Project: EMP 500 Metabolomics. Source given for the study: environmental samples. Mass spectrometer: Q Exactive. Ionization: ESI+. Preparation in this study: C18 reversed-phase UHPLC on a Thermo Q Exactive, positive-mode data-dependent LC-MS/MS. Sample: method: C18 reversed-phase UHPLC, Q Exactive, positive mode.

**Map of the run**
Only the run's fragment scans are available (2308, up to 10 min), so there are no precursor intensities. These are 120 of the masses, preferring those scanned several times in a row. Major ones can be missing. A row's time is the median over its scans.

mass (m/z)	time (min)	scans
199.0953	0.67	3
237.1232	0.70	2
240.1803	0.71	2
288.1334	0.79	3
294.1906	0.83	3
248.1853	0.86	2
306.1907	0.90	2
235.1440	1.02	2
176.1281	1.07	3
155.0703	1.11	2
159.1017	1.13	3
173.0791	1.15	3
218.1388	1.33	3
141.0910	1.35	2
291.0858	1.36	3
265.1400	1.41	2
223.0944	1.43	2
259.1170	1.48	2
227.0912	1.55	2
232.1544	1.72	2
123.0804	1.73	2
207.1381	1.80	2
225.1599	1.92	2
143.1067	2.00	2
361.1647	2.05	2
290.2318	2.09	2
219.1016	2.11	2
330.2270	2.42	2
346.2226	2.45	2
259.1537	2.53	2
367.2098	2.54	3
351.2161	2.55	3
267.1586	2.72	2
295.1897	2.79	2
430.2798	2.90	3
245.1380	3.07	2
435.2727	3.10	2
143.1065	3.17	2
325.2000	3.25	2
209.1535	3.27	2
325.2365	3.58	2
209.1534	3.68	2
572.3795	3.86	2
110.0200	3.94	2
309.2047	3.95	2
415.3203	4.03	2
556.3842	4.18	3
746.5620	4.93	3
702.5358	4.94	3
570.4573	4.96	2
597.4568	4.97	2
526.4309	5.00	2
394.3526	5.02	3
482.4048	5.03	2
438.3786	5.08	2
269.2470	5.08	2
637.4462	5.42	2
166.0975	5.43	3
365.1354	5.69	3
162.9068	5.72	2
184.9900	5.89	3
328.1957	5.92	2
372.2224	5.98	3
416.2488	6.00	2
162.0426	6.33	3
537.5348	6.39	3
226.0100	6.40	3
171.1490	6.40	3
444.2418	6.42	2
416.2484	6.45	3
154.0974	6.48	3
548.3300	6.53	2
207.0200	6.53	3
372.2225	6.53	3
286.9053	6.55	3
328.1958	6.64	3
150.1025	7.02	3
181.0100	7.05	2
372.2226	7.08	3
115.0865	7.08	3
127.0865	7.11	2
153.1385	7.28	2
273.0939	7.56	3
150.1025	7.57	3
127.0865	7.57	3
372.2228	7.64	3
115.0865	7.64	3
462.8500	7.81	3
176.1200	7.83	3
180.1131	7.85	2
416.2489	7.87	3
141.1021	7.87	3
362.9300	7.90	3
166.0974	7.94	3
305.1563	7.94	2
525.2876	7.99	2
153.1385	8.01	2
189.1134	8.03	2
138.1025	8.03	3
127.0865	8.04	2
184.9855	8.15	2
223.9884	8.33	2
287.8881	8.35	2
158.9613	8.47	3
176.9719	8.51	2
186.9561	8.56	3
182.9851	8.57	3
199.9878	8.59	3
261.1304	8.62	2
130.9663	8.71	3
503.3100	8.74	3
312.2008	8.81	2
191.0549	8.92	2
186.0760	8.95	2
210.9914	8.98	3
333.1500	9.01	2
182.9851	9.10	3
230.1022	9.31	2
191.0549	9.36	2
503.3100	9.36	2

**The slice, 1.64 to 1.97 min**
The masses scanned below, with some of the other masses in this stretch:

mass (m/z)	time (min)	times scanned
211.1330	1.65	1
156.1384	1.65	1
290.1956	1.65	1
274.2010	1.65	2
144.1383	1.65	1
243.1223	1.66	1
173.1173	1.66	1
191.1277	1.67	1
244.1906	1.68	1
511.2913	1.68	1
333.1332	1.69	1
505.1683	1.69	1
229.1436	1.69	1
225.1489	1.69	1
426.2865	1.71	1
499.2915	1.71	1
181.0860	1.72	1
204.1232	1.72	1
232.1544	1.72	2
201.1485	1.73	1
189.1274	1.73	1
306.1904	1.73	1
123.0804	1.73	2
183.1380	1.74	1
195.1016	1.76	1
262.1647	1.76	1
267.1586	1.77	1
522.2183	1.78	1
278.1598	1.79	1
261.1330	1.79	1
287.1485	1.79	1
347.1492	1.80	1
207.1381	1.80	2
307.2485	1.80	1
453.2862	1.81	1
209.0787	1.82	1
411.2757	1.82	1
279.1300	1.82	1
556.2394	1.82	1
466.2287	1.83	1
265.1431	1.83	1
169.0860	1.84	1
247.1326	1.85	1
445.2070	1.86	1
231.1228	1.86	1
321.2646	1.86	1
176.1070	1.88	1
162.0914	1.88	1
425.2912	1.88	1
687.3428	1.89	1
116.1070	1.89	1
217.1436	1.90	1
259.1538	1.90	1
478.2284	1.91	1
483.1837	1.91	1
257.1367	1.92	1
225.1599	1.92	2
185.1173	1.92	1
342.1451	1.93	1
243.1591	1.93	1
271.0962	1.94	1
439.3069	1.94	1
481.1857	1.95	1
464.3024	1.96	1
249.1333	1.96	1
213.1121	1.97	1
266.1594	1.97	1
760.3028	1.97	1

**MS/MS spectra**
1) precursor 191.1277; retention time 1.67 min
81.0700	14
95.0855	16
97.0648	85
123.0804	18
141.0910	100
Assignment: Likely formula C9H18O4 ([M+H]+, ion C9H19O4+). Confidence 0.95.
Possible structures for C9H18O4 [M+H]+ (probability): 2-(methoxymethyl)-4,6-dimethyloxane-3,5-diol, COCC1OC(C)C(O)C(C)C1O 0.04; methyl (6S)-6,8-dihydroxyoctanoate, COC(=O)CCCCC(O)CCO 0.04; 2-(methoxymethyl)-5,6-dimethyloxane-3,4-diol, COCC1OC(C)C(C)C(O)C1O 0.04; not listed 0.88
Fragment ions: 81.0700: C6H9+; 95.0855: C7H11+; 97.0648: C6H9O+; 123.0804: C8H11O+; 141.0910: C8H13O2+

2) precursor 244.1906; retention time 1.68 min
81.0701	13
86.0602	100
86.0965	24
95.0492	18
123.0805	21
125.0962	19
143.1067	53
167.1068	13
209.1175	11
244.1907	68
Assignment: Likely formula C13H25NO3 ([M+H]+, ion C13H26NO3+). Confidence 0.87.
Fragment ions: 81.0701: C6H9+ loss of C7H17NO3; 86.0602: C4H8NO+ loss of C9H18O2; 86.0965: C5H12N+ loss of C8H14O3; 95.0492: C6H7O+; 123.0805: C8H11O+; 125.0962: C8H13O+ loss of C5H13NO2; 143.1067: C8H15O2+ loss of C5H11NO; 167.1068: C10H15O2+; 244.1907: precursor

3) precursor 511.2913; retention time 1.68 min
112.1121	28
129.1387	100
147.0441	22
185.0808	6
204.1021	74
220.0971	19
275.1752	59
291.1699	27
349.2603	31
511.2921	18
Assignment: Likely formula C28H38N4O5 ([M+H]+, ion C28H39N4O5+). Confidence 0.98.
Possible structures for C28H38N4O5 [M+H]+ (probability): NCCCNCCCCNCCCN(C(=O)C=Cc1ccc(O)cc1)C(=O)C=Cc1ccc(O)c(O)c1 0.27; O=C(C=Cc1ccc(O)cc1)NCCCNCCCCNCCCNC(=O)C=Cc1ccc(O)c(O)c1 (in silico) 0.07; not listed 0.66
Fragment ions: 112.1121: C7H14N+; 129.1387: C7H17N2+; 147.0441: C9H7O2+; 185.0808: C9H13O4+; 204.1021: C12H14NO2+; 220.0971: C12H14NO3+; 275.1752: C16H23N2O2+; 291.1699: C16H23N2O3+; 349.2603: C19H33N4O2+ loss of C9H6O3; 511.2921: precursor

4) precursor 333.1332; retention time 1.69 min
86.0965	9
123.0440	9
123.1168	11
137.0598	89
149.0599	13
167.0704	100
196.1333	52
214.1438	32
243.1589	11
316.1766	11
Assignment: The ion is C18H21O6+. Confidence 1.00.
Fragment ions: 123.0440: C7H7O2+; 123.1168: C9H15+; 137.0598: C8H9O2+ loss of C10H12O4; 149.0599: C9H9O2+ loss of C9H12O4; 167.0704: C9H11O3+ loss of C9H10O3

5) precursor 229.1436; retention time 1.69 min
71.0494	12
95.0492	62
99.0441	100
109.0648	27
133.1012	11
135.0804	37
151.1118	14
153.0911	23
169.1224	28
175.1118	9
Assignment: Likely formula C12H20O4 ([M+H]+, ion C12H21O4+). Confidence 0.96.
Fragment ions: 71.0494: C4H7O+ loss of C8H14O3; 95.0492: C6H7O+ loss of C6H14O3; 99.0441: C5H7O2+ loss of C7H14O2; 109.0648: C7H9O+ loss of C5H12O3; 133.1012: C10H13+; 135.0804: C9H11O+; 151.1118: C10H15O+ loss of C2H6O3; 153.0911: C9H13O2+ loss of C3H8O2; 169.1224: C10H17O2+ loss of C2H4O2; 175.1118: C12H15O+ loss of 3 H2O

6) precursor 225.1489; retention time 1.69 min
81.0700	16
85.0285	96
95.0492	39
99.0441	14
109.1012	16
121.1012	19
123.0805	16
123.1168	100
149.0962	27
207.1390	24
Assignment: The ion is C13H21O3+. Confidence 1.00.
Fragment ions: 81.0700: C6H9+ loss of C7H12O3; 85.0285: C4H5O2+ loss of C9H16O; 95.0492: C6H7O+ loss of C7H14O2; 99.0441: C5H7O2+ loss of C8H14O; 109.1012: C8H13+ loss of C5H8O3; 121.1012: C9H13+ loss of C4H8O3; 123.0805: C8H11O+ loss of C5H10O2; 123.1168: C9H15+ loss of C4H6O3; 149.0962: C10H13O+ loss of C3H8O2; 207.1390: C13H19O2+ loss of H2O

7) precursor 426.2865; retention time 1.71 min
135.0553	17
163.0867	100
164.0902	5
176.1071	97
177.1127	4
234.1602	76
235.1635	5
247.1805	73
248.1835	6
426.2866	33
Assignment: Likely formula C24H35N5O2 ([M+H]+, ion C24H36N5O2+). Confidence 0.96.
Possible structures for C24H35N5O2 [M+H]+ (probability): O=C(Cc1ccccc1)NCCCNCCCCNCCCNC(=O)c1ccccn1 (in silico) 0.11; not listed 0.89
Fragment ions: 135.0553: C7H7N2O+; 163.0867: C9H11N2O+; 176.1071: C11H14NO+; 234.1602: C13H20N3O+ loss of C11H16N2O; 247.1805: C15H23N2O+ loss of C9H13N3O; 426.2866: precursor

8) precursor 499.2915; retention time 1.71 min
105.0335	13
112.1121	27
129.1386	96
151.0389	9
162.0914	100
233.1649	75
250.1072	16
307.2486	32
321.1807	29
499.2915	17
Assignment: Low-mass fragments fit 129.1386 C7H17N2+, 112.1121 C7H14N+. Ranked ion formulas (unconfirmed): C27H39N4O5+ 0.13.

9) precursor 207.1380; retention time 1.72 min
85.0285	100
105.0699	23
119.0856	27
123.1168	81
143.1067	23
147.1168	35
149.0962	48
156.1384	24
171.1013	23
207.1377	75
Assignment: The ion is C13H19O2+. Confidence 1.00.
Fragment ions: 85.0285: C4H5O2+ loss of C9H14; 105.0699: C8H9+ loss of C5H10O2; 119.0856: C9H11+ loss of C4H8O2; 123.1168: C9H15+ loss of C4H4O2; 143.1067: C8H15O2+ loss of C5H4; 147.1168: C11H15+ loss of C2H4O2; 149.0962: C10H13O+ loss of C3H6O; 207.1377: precursor

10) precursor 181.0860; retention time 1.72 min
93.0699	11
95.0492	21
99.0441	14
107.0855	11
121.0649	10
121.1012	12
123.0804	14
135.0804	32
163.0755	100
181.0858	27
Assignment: The ion is C10H13O3+. Confidence 1.00.
Fragment ions: 93.0699: C7H9+ loss of C3H4O3; 95.0492: C6H7O+ loss of C4H6O2; 99.0441: C5H7O2+ loss of C5H6O; 107.0855: C8H11+ loss of C2H2O3; 121.0649: C8H9O+ loss of C2H4O2; 123.0804: C8H11O+ loss of C2H2O2; 135.0804: C9H11O+ loss of CH2O2; 163.0755: C10H11O2+ loss of H2O; 181.0858: precursor

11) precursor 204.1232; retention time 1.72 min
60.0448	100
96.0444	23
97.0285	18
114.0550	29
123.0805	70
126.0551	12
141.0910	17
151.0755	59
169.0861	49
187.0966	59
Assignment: The ion is C9H18NO4+. Confidence 1.00.
Fragment ions: 97.0285: C5H5O2+; 123.0805: C8H11O+; 141.0910: C8H13O2+ loss of CH5NO2; 151.0755: C9H11O2+ loss of 2 H2O + NH3; 169.0861: C9H13O3+ loss of H2O + NH3; 187.0966: C9H15O4+ loss of NH3

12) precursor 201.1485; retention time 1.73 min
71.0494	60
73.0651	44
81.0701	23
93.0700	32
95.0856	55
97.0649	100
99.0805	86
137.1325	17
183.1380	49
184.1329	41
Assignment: Likely formula C11H20O3 ([M+H]+, ion C11H21O3+). Confidence 0.87.
Fragment ions: 71.0494: C4H7O+ loss of C7H14O2; 73.0651: C4H9O+ loss of C7H12O2; 81.0701: C6H9+ loss of C5H12O3; 93.0700: C7H9+; 95.0856: C7H11+ loss of C4H10O3; 97.0649: C6H9O+ loss of C5H12O2; 99.0805: C6H11O+ loss of C5H10O2; 137.1325: C10H17+ loss of CH2O2 + H2O; 183.1380: C11H19O2+ loss of H2O

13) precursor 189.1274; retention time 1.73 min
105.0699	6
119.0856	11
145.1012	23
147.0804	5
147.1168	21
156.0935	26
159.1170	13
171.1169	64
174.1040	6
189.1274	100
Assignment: The ion is C13H17O+. Confidence 1.00.
Fragment ions: 105.0699: C8H9+ loss of C5H8O; 119.0856: C9H11+ loss of C4H6O; 145.1012: C11H13+ loss of C2H4O; 147.0804: C10H11O+ loss of C3H6; 147.1168: C11H15+ loss of C2H2O; 156.0935: C12H12+•; 159.1170: C12H15+ loss of CH2O; 171.1169: C13H15+ loss of H2O; 189.1274: precursor

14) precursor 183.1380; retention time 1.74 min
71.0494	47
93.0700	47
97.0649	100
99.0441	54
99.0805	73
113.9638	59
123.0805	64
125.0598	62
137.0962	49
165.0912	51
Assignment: Elutes with scan 12, and the two masses fit one molecule, C11H20O3, as [M+H]+ there and [M+H-H2O]+ here. So this ion is probably C11H19O2+.
Fragment ions: 71.0494: C4H7O+ loss of C7H12O; 93.0700: C7H9+ loss of C4H10O2; 97.0649: C6H9O+ loss of C5H10O; 99.0441: C5H7O2+ loss of C6H12; 99.0805: C6H11O+ loss of C5H8O; 123.0805: C8H11O+ loss of C3H8O; 125.0598: C7H9O2+ loss of C4H10; 137.0962: C9H13O+ loss of C2H6O

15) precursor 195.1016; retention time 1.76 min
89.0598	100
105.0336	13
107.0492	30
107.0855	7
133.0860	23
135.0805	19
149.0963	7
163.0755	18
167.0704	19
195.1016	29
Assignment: The ion is C11H15O3+. Confidence 1.00.
Fragment ions: 105.0336: C7H5O+ loss of C4H10O2; 107.0492: C7H7O+ loss of C4H8O2; 107.0855: C8H11+ loss of C3H4O3; 135.0805: C9H11O+ loss of C2H4O2; 149.0963: C10H13O+ loss of CH2O2; 163.0755: C10H11O2+ loss of CH4O; 167.0704: C9H11O3+ loss of C2H4; 195.1016: precursor

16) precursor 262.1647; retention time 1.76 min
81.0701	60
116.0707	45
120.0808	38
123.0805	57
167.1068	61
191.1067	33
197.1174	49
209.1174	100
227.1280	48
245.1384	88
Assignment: The ion is C12H24NO5+. Confidence 1.00.
Fragment ions: 81.0701: C6H9+ loss of C6H15NO5; 123.0805: C8H11O+; 167.1068: C10H15O2+; 191.1067: C12H15O2+; 197.1174: C11H17O3+; 209.1174: C12H17O3+ loss of 2 H2O + NH3; 227.1280: C12H19O4+ loss of H2O + NH3; 245.1384: C12H21O5+ loss of NH3

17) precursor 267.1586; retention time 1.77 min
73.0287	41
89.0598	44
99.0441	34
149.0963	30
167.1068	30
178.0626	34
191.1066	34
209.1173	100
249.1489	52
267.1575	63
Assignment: The ion is C15H23O4+. Confidence 1.00.
Fragment ions: 73.0287: C3H5O2+ loss of C12H18O2; 99.0441: C5H7O2+ loss of C10H16O2; 149.0963: C10H13O+ loss of C5H10O3; 167.1068: C10H15O2+ loss of C5H8O2; 178.0626: C10H10O3+•; 191.1066: C12H15O2+ loss of C3H8O2; 209.1173: C12H17O3+ loss of C3H6O; 249.1489: C15H21O3+ loss of H2O; 267.1575: precursor

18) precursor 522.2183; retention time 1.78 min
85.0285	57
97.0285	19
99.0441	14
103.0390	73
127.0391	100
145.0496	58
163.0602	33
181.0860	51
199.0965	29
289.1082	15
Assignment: Likely formula C22H32O13 ([M+NH4]+, ion C22H36NO13+). Confidence 0.99.
Fragment ions: 85.0285: C4H5O2+; 97.0285: C5H5O2+; 99.0441: C5H7O2+; 103.0390: C4H7O3+; 127.0391: C6H7O3+; 145.0496: C6H9O4+; 163.0602: C6H11O5+; 181.0860: C10H13O3+; 199.0965: C10H15O4+

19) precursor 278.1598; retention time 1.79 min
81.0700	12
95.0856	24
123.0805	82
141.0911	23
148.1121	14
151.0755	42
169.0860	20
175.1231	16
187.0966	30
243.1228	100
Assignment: The ion is C12H24NO6+. Confidence 0.98.
Fragment ions: 81.0700: C6H9+ loss of C6H15NO6; 95.0856: C7H11+ loss of C5H13NO6; 123.0805: C8H11O+; 141.0911: C8H13O2+ loss of C4H11NO4; 151.0755: C9H11O2+; 169.0860: C9H13O3+; 187.0966: C9H15O4+ loss of C3H9NO2; 243.1228: C12H19O5+ loss of H2O + NH3

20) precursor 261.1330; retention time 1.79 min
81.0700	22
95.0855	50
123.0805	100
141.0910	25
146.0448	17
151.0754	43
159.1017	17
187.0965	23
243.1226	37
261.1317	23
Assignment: Likely formula C12H20O6 ([M+H]+, ion C12H21O6+). Confidence 0.80.
Fragment ions: 81.0700: C6H9+ loss of C6H12O6; 95.0855: C7H11+ loss of C5H10O6; 123.0805: C8H11O+ loss of C4H10O5; 141.0910: C8H13O2+ loss of C4H8O4; 151.0754: C9H11O2+; 159.1017: C8H15O3+ loss of C4H6O3; 187.0965: C9H15O4+ loss of C3H6O2; 243.1226: C12H19O5+ loss of H2O; 261.1317: precursor

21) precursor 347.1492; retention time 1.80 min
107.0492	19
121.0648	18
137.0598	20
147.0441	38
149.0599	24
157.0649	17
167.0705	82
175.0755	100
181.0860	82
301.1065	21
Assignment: The ion is C19H23O6+. Confidence 1.00.
Fragment ions: 107.0492: C7H7O+; 121.0648: C8H9O+; 137.0598: C8H9O2+; 147.0441: C9H7O2+; 149.0599: C9H9O2+ loss of C10H14O4; 157.0649: C11H9O+ loss of C8H14O5; 167.0705: C9H11O3+ loss of C10H12O3; 175.0755: C11H11O2+ loss of C8H12O4; 181.0860: C10H13O3+ loss of C9H10O3; 301.1065: C17H17O5+ loss of C2H6O

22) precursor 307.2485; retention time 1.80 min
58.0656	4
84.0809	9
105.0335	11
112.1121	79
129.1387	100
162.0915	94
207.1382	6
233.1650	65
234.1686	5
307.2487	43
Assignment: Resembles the [M+H-H2O]+ spectrum of FA 8:2;O amide of spermine (m/z 323.2805); the precursor differs by -CH4. (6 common, 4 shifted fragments) Ion formula C17H31N4O+. The scaffold is a hypothesis.
Fragment ions: 58.0656: C3H8N+; 84.0809: C5H10N+; 105.0335: C7H5O+; 112.1121: C7H14N+ loss of C10H17N3O; 129.1387: C7H17N2+ loss of C10H14N2O; 162.0915: C10H12NO+ loss of C7H19N3; 233.1650: C14H21N2O+ loss of C3H10N2; 307.2487: precursor

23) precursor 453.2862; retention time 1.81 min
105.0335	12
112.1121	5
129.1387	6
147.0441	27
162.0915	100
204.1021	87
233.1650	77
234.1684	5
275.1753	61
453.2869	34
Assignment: Likely formula C26H36N4O3 ([M+H]+, ion C26H37N4O3+). Confidence 0.95.
Possible structures for C26H36N4O3 [M+H]+ (probability): O=C(C=Cc1ccc(O)cc1)NCCCNCCCCNCCCNC(=O)c1ccccc1 (in silico) 0.16; not listed 0.84
Fragment ions: 105.0335: C7H5O+; 112.1121: C7H14N+; 129.1387: C7H17N2+; 147.0441: C9H7O2+; 162.0915: C10H12NO+; 204.1021: C12H14NO2+; 233.1650: C14H21N2O+; 275.1753: C16H23N2O2+ loss of C10H14N2O; 453.2869: precursor

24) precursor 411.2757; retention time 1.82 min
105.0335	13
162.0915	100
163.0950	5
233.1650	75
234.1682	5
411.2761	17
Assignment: Likely formula C24H34N4O2 ([M+H]+, ion C24H35N4O2+). Confidence 0.98.
Fragment ions: 105.0335: C7H5O+; 162.0915: C10H12NO+; 233.1650: C14H21N2O+ loss of C10H14N2O; 411.2761: precursor

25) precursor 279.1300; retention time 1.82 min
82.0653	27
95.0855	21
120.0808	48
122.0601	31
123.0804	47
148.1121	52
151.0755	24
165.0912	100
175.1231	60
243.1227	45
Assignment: Low-mass fragments fit 148.1121 C10H14N+, 123.0804 C8H11O+, 122.0601 C7H8NO+, 120.0808 C8H10N+, 95.0855 C7H11+, 82.0653 C5H8N+.

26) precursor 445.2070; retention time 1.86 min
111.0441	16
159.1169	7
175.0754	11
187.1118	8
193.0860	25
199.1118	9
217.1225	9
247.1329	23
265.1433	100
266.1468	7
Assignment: Level 2: C21H32O10 | [M+H]+ | C(O)C1OC(OC2CC3(C)COC(C)(C2)C3(O)C=CC(C)=CC(=O)O)C(O)C(O)C1O Isomers are not excluded.
Fragment ions: 111.0441: C6H7O2+; 159.1169: C12H15+; 175.0754: C11H11O2+; 187.1118: C13H15O+; 193.0860: C11H13O3+; 199.1118: C14H15O+; 217.1225: C14H17O2+; 247.1329: C15H19O3+ loss of C6H14O7; 265.1433: C15H21O4+ loss of C6H12O6

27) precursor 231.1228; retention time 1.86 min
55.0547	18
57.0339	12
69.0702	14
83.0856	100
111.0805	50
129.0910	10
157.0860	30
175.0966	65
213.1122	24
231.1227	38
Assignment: The ion is C11H19O5+. Confidence 0.99.
Possible structures for C11H18O5 [M+H]+ (probability): 8-(oxiran-2-ylmethoxy)-8-oxooctanoic acid, O=C(O)CCCCCCC(=O)OCC1CO1 0.24; O=C1CCCCCCC(=O)OC(CO)CO1 (in silico) 0.03; not listed 0.73
Fragment ions: 55.0547: C4H7+ loss of C7H12O5; 57.0339: C3H5O+ loss of C8H14O4; 69.0702: C5H9+ loss of C6H10O5; 83.0856: C6H11+ loss of C5H8O5; 111.0805: C7H11O+ loss of C4H8O4; 129.0910: C7H13O2+ loss of C4H6O3; 157.0860: C8H13O3+ loss of C3H6O2; 175.0966: C8H15O4+ loss of C3H4O; 213.1122: C11H17O4+ loss of H2O; 231.1227: precursor

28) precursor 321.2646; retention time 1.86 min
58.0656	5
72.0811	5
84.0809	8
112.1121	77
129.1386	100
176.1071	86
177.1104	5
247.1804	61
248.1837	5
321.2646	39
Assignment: [M+H]+ of C18H32N4O; best candidate, uncertain: NCCCNCCCCNCCCNC(=O)Cc1ccccc1. Confidence 0.70. Class: Benzene and substituted derivatives.
Possible structures for C18H32N4O [M+H]+ (probability): NCCCNCCCCNCCCNC(=O)Cc1ccccc1 0.70; not listed 0.30
Fragment ions: 58.0656: C3H8N+; 72.0811: C4H10N+; 84.0809: C5H10N+; 112.1121: C7H14N+; 129.1386: C7H17N2+ loss of C11H16N2O; 176.1071: C11H14NO+ loss of C7H19N3; 247.1804: C15H23N2O+ loss of C3H10N2; 321.2646: precursor

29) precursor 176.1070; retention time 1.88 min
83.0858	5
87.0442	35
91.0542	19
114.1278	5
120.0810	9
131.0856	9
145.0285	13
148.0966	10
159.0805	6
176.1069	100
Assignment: Best ion formula, uncertain: C11H14NO+. Possibly formed in the source.

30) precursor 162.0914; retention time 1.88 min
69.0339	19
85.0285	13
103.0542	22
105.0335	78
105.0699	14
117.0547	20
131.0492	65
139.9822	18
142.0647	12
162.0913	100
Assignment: Likely formula C10H11NO ([M+H]+, ion C10H12NO+). Confidence 0.88.
Fragment ions: 69.0339: C4H5O+ loss of C6H7N; 103.0542: C8H7+ loss of C2H5NO; 105.0335: C7H5O+ loss of C3H7N; 105.0699: C8H9+ loss of C2H3NO; 131.0492: C9H7O+ loss of CH5N; 162.0913: precursor

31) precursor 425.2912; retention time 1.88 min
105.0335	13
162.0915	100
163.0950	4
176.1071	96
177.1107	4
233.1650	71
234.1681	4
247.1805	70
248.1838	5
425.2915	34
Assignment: Likely formula C25H36N4O2 ([M+H]+, ion C25H37N4O2+). Confidence 0.99.
Possible structures for C25H36N4O2 [M+H]+ (probability): O=C(Cc1ccccc1)NCCCNCCCCNCCCNC(=O)c1ccccc1 (in silico) 0.13; not listed 0.87
Fragment ions: 105.0335: C7H5O+; 162.0915: C10H12NO+; 176.1071: C11H14NO+; 233.1650: C14H21N2O+ loss of C11H16N2O; 247.1805: C15H23N2O+ loss of C10H14N2O; 425.2915: precursor

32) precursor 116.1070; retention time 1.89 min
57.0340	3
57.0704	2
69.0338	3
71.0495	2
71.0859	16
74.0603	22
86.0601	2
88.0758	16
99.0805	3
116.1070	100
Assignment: The ion is C6H14NO+. Confidence 1.00.
Fragment ions: 57.0340: C3H5O+ loss of C3H9N; 57.0704: C4H9+ loss of C2H5NO; 71.0495: C4H7O+ loss of C2H7N; 71.0859: C5H11+ loss of CH3NO; 74.0603: C3H8NO+ loss of C3H6; 86.0601: C4H8NO+ loss of C2H6; 88.0758: C4H10NO+ loss of C2H4; 99.0805: C6H11O+ loss of NH3; 116.1070: precursor

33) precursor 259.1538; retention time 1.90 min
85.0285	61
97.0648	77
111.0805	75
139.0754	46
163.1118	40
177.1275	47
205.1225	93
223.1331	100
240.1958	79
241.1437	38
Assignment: The ion is C13H23O5+. Confidence 0.99.
Fragment ions: 85.0285: C4H5O2+ loss of C9H18O3; 97.0648: C6H9O+ loss of C7H14O4; 111.0805: C7H11O+ loss of C6H12O4; 139.0754: C8H11O2+ loss of C5H12O3; 163.1118: C11H15O+; 177.1275: C12H17O+; 205.1225: C13H17O2+ loss of 3 H2O; 223.1331: C13H19O3+ loss of 2 H2O; 241.1437: C13H21O4+ loss of H2O

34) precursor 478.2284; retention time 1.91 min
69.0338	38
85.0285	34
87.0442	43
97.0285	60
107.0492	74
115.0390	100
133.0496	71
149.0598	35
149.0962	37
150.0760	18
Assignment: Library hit: CC(CCc1ccc(O)cc1)OC1OC(COC2OCC(O)(CO)C2O)C(O)C(O)C1O; C21H32O11; [M+NH4]+. Isomers are not excluded.
Fragment ions: 69.0338: C4H5O+; 85.0285: C4H5O2+; 87.0442: C4H7O2+; 97.0285: C5H5O2+; 107.0492: C7H7O+; 115.0390: C5H7O3+; 133.0496: C5H9O4+; 149.0598: C9H9O2+; 149.0962: C10H13O+; 150.0760: C5H12NO4+

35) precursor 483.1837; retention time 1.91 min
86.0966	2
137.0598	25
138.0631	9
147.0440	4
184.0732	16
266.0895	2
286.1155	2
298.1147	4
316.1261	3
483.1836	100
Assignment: Appears at about the same time as scan 34, and the two masses fit one molecule, C21H32O11, as [M+NH4]+ there and [M+Na]+ here. Going by this scan only: Low-mass fragments fit 86.0966 C5H12N+.

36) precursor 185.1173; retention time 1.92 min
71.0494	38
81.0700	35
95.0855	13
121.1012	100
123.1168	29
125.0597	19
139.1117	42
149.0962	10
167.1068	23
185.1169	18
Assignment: Likely formula C10H16O3 ([M+H]+, ion C10H17O3+). Confidence 0.95.
Fragment ions: 71.0494: C4H7O+ loss of C6H10O2; 81.0700: C6H9+ loss of C4H8O3; 95.0855: C7H11+ loss of C3H6O3; 121.1012: C9H13+ loss of CH2O2 + H2O; 123.1168: C9H15+ loss of CH2O3; 125.0597: C7H9O2+ loss of C3H8O; 139.1117: C9H15O+ loss of CH2O2; 149.0962: C10H13O+ loss of 2 H2O; 167.1068: C10H15O2+ loss of H2O; 185.1169: precursor

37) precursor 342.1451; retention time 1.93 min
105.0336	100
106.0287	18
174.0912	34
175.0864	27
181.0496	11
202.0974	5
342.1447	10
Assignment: Likely formula C18H19N3O4 ([M+H]+, ion C18H20N3O4+). Confidence 0.98.
Possible structures for C18H19N3O4 [M+H]+ (probability): O=C(NCCCC(NC(=O)c1cccnc1)C(=O)O)c1ccccc1 (in silico) 0.14; O=C(NCCCC(NC(=O)c1ccccc1)C(=O)O)c1cccnc1 (in silico) 0.11; not listed 0.75
Fragment ions: 105.0336: C7H5O+; 106.0287: C6H4NO+; 174.0912: C11H12NO+ loss of C7H8N2O3; 175.0864: C10H11N2O+ loss of C8H9NO3; 181.0496: C9H9O4+ loss of C9H11N3; 202.0974: C11H12N3O+ loss of C7H8O3; 342.1447: precursor

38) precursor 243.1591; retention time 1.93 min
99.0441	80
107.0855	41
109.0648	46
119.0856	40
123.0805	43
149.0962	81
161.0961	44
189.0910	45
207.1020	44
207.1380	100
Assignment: Likely formula C13H22O4 ([M+H]+, ion C13H23O4+). Confidence 0.91.
Fragment ions: 99.0441: C5H7O2+ loss of C8H16O2; 107.0855: C8H11+ loss of C5H12O4; 109.0648: C7H9O+ loss of C6H14O3; 119.0856: C9H11+; 123.0805: C8H11O+ loss of C5H12O3; 149.0962: C10H13O+; 161.0961: C11H13O+; 207.1380: C13H19O2+ loss of 2 H2O

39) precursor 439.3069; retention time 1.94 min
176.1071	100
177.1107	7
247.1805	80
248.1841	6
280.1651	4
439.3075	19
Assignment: Likely formula C26H38N4O2 ([M+H]+, ion C26H39N4O2+). Confidence 0.99.
Possible structures for C26H38N4O2 [M+H]+ (probability): O=C(Cc1ccccc1)NCCCNCCCCNCCCNC(=O)Cc1ccccc1 0.21; not listed 0.79
Fragment ions: 176.1071: C11H14NO+; 247.1805: C15H23N2O+ loss of C11H16N2O; 439.3075: precursor

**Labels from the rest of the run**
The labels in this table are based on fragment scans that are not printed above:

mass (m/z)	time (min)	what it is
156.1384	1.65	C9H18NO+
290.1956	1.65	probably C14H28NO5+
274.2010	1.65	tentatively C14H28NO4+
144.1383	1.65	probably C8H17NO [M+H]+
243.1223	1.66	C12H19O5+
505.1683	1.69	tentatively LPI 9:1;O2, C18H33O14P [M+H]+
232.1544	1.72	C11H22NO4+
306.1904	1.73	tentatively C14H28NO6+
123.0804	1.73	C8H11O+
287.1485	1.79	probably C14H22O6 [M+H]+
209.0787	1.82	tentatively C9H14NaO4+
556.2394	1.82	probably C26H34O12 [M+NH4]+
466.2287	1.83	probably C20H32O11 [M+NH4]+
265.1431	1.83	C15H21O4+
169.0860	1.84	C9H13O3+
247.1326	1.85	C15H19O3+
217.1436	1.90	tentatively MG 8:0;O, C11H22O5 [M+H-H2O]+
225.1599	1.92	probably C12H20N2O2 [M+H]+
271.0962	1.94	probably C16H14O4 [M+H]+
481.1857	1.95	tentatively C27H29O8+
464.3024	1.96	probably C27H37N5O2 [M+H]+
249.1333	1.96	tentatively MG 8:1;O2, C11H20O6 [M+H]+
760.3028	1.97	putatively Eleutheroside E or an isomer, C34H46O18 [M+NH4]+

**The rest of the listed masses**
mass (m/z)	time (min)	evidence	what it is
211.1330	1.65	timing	probably [M+H-H2O]+ of the molecule that gives 229.1436 (C12H20O4)
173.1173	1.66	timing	probably [M+H-H2O]+ of the molecule that gives 191.1277 (C9H18O4)
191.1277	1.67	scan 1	probably C9H18O4 [M+H]+
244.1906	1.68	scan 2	probably C13H25NO3 [M+H]+
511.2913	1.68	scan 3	probably C28H38N4O5 [M+H]+
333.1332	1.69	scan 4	C18H21O6+
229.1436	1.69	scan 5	probably C12H20O4 [M+H]+
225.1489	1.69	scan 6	C13H21O3+
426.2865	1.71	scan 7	probably C24H35N5O2 [M+H]+
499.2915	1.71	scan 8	not assigned
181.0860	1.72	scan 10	C10H13O3+
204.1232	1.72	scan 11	C9H18NO4+
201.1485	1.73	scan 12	probably C11H20O3 [M+H]+
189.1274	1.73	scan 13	C13H17O+
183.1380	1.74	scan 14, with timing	probably [M+H-H2O]+ of the molecule that gives 201.1485 (C11H20O3)
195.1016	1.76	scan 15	C11H15O3+
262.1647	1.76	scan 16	C12H24NO5+
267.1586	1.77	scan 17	C15H23O4+
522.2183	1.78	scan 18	probably C22H32O13 [M+NH4]+
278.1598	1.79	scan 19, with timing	probably [M+NH4]+ of the molecule that gives 261.1330 (C12H20O6)
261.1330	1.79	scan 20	probably C12H20O6 [M+H]+
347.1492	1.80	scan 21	C19H23O6+
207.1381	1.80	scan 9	C13H19O2+
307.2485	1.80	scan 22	C17H31N4O+
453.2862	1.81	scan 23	probably C26H36N4O3 [M+H]+
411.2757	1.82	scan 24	probably C24H34N4O2 [M+H]+
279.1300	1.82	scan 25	not assigned
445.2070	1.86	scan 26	putatively CC(C=CC1(O)C2(C)COC1(C)CC(OC1OC(CO)C(O)C(O)C1O)C2)=CC(=O)O or an isomer, C21H32O10 [M+H]+
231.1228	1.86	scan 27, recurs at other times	C11H19O5+ (perhaps background, or a peak's tail)
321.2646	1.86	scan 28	tentatively NCCCNCCCCNCCCNC(=O)Cc1ccccc1, C18H32N4O [M+H]+
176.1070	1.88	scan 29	tentatively C11H14NO+
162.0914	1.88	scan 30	probably C10H11NO [M+H]+
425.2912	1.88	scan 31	probably C25H36N4O2 [M+H]+
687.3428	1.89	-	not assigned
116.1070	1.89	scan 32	C6H14NO+
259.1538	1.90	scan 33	C13H23O5+
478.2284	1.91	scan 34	putatively CC(CCc1ccc(O)cc1)OC1OC(COC2OCC(O)(CO)C2O)C(O)C(O)C1O or an isomer, C21H32O11 [M+NH4]+
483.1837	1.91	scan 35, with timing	probably [M+Na]+ of the molecule that gives 478.2284 (C21H32O11)
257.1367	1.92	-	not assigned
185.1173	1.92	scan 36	probably C10H16O3 [M+H]+
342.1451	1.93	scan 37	probably C18H19N3O4 [M+H]+
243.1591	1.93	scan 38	probably C13H22O4 [M+H]+
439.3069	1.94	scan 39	probably C26H38N4O2 [M+H]+
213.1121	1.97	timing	probably [M+H-2H2O]+ of the molecule that gives 249.1333 (tentatively MG 8:1;O2)
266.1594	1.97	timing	probably [M+NH4]+ of the molecule that gives 249.1333 (tentatively MG 8:1;O2)

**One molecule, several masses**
- At 1.67 min, 2 masses probably come from one molecule, C9H18O4: 191.1277 [M+H]+ and 173.1173 [M+H-H2O]+.
- At 1.69 min, 2 masses probably come from one molecule, C12H20O4: 229.1436 [M+H]+ and 211.1330 [M+H-H2O]+.
- At 1.73 min, 2 masses probably come from one molecule, C11H20O3: 201.1485 [M+H]+ and 183.1380 [M+H-H2O]+.
- At 1.79 min, 2 masses probably come from one molecule, C12H20O6: 261.1330 [M+H]+ and 278.1598 [M+NH4]+.
- At 1.91 min, 2 masses probably come from one molecule, putatively CC(CCc1ccc(O)cc1)OC1OC(COC2OCC(O)(CO)C2O)C(O)C(O)C1O or an isomer (C21H32O11): 478.2284 [M+NH4]+ and 483.1837 [M+Na]+.
- At 1.96 min, 3 masses probably come from one molecule, tentatively MG 8:1;O2 (C11H20O6): 249.1333 [M+H]+, 266.1594 [M+NH4]+ and 213.1121 [M+H-2H2O]+.